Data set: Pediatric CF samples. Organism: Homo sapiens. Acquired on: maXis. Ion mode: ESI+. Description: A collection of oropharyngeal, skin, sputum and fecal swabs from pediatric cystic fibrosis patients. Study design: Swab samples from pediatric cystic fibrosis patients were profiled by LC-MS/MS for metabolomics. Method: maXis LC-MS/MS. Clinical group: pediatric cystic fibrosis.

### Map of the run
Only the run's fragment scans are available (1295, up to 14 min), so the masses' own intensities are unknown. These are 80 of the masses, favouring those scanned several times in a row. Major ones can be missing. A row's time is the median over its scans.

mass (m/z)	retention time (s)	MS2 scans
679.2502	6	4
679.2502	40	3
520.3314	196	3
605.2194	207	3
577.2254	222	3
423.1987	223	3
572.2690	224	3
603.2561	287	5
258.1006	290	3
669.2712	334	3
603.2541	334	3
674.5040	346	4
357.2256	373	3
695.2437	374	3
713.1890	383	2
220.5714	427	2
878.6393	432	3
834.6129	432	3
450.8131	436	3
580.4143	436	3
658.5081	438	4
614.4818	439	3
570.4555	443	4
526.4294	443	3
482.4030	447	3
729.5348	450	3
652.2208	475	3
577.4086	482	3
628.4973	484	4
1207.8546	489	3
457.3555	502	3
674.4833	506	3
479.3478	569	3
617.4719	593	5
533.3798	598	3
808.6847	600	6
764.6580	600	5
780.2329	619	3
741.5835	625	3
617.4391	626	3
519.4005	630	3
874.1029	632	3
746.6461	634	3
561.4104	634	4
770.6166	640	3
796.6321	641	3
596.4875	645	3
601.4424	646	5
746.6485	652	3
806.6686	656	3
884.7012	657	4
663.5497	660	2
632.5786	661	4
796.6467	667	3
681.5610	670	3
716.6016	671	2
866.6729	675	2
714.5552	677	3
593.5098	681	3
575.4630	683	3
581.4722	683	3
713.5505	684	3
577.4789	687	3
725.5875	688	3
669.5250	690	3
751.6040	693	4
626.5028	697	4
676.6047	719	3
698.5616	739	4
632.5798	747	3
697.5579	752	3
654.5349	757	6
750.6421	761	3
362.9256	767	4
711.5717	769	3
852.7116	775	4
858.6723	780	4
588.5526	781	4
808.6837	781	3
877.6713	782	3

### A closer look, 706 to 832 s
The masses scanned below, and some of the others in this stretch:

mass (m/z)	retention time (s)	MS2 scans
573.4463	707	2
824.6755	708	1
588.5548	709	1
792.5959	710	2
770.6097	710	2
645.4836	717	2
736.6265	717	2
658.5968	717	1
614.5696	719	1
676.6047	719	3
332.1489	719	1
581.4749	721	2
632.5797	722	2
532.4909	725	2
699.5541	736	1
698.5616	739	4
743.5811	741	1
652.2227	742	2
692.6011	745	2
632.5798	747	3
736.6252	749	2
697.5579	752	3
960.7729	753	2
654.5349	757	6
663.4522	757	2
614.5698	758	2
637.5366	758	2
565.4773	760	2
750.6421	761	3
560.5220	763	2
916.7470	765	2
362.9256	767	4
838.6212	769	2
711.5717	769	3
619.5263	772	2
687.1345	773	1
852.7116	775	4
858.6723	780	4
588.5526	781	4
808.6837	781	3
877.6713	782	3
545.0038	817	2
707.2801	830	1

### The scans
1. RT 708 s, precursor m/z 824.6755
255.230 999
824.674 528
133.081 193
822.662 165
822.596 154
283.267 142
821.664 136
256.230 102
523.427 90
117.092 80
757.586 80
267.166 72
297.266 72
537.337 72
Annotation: Tentative composition C52H90NO6+.
Fragment ions: 255.230 = C16H31O2+ | 824.674 = C52H90NO6+ precursor

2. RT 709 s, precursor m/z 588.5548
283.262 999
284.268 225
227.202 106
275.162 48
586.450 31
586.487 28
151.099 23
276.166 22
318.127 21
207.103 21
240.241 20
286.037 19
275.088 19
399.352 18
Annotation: C35H74NO5+; most likely C35H70O5 as [M+NH4]+. No structure assigned.
Fragment ions: 283.262 = C18H35O2+
Structure candidates for C35H70O5 [M+NH4]+, most likely first: 2-[2-(2-tridecoxyethoxy)ethoxy]ethyl hexadecanoate, CCCCCCCCCCCCCCCC(=O)OCCOCCOCCOCCCCCCCCCCCCC (0.52) | other (0.48)

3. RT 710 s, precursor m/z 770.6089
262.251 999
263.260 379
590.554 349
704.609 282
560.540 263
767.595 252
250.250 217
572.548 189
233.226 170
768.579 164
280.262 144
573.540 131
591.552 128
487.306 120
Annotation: Likely the lipid HexCer 38:2;O3 (C44H83NO9, [M+H]+).
Fragment ions: 233.226 = C17H29+ | 262.251 = C18H32N+ | 280.262 = C18H34NO+ | 560.540 = C37H70NO2+ | 572.548 = C39H72O2+• | 573.540 = C42H69+

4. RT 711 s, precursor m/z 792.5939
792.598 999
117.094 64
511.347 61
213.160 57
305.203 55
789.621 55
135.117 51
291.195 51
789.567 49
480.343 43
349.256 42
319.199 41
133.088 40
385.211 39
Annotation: Tentative composition C44H83NNaO9+. This ion alone may not settle the call.
Fragment ions: 135.117 = C10H15+ | 291.195 = C18H27O3+ | 349.256 = C18H37O6+ | 480.343 = C28H48O6+• | 792.598 = C44H83NNaO9+ precursor

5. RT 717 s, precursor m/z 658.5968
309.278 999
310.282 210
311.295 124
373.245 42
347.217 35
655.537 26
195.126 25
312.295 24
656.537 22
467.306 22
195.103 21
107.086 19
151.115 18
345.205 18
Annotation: Tentative composition C39H80NO6+.
Fragment ions: 309.278 = C20H37O2+ | 311.295 = C20H39O2+
Structure candidates for C39H76O6 [M+NH4]+, most likely first: CCCCCCCCC=CCCCCCCCC(=O)OCCOCCOCCOCCOCCCCCCCCCCCCC (in silico) (0.15) | other (0.85)

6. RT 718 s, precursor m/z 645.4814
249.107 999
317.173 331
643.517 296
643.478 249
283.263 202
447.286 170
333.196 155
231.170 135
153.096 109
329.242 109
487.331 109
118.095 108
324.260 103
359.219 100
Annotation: Tentative formulas, best first: C38H65N2O6+, score 0.26. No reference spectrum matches.

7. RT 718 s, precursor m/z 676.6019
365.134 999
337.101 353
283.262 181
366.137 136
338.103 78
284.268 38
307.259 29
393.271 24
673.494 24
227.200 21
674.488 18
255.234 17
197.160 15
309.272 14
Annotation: Tentative composition C39H82NO7+.

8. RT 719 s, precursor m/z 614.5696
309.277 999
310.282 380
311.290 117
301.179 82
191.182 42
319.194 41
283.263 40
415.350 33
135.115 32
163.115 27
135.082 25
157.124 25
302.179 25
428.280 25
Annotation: C37H76NO5+; most likely C37H72O5 as [M+NH4]+. No structure assigned.
Fragment ions: 283.263 = C18H35O2+ | 309.277 = C20H37O2+

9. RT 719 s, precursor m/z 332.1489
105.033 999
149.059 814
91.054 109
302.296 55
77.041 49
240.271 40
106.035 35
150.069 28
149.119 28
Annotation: Likely Diethylene glycol dibenzoate, O=C(OCCOCCOC(=O)c1ccccc1)c1ccccc1 or a close isomer (C18H18O5, [M+NH4]+). Likely class: Benzene and substituted derivatives.
Fragment ions: 91.054 = C7H7+ | 105.033 = C7H5O+ | 149.059 = C9H9O2+
Structure candidates for C18H18O5 [M+NH4]+, most likely first: Diethylene glycol dibenzoate, O=C(OCCOCCOC(=O)c1ccccc1)c1ccccc1 (0.46) | other (0.54)

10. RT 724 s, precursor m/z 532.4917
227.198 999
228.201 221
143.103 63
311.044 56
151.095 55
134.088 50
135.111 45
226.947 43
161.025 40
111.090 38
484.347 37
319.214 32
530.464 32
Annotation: Ion formula C31H66NO5+; adduct and structure open. This scan alone may not settle the call. Much of the strong signal is not assigned to this ion.

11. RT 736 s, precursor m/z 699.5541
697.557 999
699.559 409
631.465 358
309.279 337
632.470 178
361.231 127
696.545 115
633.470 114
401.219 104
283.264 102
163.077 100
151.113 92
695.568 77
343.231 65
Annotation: Tentative composition C44H75O6+. Much of the strong signal is not assigned to this ion.

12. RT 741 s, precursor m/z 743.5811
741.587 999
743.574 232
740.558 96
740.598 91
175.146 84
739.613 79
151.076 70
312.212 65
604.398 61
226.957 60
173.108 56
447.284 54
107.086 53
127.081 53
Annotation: By mass alone: 151.076 C9H11O2+. Formula: undetermined. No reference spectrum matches.

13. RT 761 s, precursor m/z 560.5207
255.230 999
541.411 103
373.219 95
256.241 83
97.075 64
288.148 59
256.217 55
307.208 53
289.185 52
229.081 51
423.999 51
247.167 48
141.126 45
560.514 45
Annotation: C33H70NO5+; most likely C33H66O5 as [M+NH4]+. No structure assigned. This scan alone may not settle the call.
Fragment ions: 141.126 = C9H17O+ | 255.230 = C16H31O2+

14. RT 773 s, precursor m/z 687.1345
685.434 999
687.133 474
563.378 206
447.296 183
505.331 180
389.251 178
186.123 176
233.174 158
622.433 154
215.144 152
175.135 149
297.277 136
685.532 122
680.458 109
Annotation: Formula: undetermined. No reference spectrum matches.

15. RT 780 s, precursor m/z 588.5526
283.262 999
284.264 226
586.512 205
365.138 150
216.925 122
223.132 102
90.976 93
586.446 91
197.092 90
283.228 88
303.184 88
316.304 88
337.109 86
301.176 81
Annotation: Tentative formulas, best first: C35H74NO5+, score 0.10. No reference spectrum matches.

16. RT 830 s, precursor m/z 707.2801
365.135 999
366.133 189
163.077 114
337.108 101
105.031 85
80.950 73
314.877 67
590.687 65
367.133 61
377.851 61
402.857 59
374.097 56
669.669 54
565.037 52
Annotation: Tentative composition C40H44NaO10+.
Fragment ions: 105.031 = C5H6NaO+ | 337.108 = C11H22NaO10+ | 367.133 = C25H19O3+

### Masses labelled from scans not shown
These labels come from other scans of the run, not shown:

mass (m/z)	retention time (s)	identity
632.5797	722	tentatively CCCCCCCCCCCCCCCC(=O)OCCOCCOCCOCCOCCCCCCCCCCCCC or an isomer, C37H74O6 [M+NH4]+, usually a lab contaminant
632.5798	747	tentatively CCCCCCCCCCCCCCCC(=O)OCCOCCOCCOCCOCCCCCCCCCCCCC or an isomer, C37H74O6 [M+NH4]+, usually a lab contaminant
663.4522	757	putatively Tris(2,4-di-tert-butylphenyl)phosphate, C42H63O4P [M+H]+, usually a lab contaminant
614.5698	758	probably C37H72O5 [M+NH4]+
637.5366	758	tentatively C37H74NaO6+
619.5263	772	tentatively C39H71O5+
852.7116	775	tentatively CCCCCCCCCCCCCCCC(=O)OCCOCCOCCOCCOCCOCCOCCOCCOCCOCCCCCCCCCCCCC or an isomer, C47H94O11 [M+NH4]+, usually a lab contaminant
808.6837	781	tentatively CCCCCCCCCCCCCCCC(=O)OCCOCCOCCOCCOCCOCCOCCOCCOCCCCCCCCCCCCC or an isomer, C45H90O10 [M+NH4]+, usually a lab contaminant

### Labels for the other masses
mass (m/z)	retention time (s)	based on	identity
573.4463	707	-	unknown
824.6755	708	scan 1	tentatively C52H90NO6+
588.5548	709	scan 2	probably C35H70O5 [M+NH4]+
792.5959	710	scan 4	tentatively C44H83NNaO9+
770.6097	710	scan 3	likely HexCer 38:2;O3, C44H83NO9 [M+H]+
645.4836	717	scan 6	unknown
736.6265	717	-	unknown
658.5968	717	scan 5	tentatively C39H80NO6+
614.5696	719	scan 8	probably C37H72O5 [M+NH4]+
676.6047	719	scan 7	tentatively C39H82NO7+
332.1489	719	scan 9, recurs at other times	likely Diethylene glycol dibenzoate or an isomer, C18H18O5 [M+NH4]+, usually a lab contaminant (perhaps background, or a peak's tail)
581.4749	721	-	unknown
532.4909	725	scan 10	probably C31H66NO5+ (the spectrum may be mixed)
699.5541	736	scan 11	tentatively C44H75O6+ (the spectrum may be mixed)
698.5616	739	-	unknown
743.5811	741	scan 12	unknown
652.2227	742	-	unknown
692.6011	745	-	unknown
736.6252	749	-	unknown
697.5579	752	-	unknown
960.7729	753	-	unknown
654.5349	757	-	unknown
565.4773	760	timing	probably [M+Na]+ of the molecule that gives 560.5220 (C33H66O5)
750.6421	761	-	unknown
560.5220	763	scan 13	probably C33H66O5 [M+NH4]+
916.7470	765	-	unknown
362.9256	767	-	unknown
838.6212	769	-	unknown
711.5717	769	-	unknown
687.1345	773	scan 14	unknown
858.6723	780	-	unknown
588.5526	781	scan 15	unknown
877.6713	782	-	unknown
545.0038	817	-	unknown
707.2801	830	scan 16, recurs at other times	tentatively C40H44NaO10+ (perhaps background, or a peak's tail)

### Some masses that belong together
- At 763 s, 2 masses probably come from one molecule, C33H66O5: 560.5220 [M+NH4]+ and 565.4773 [M+Na]+.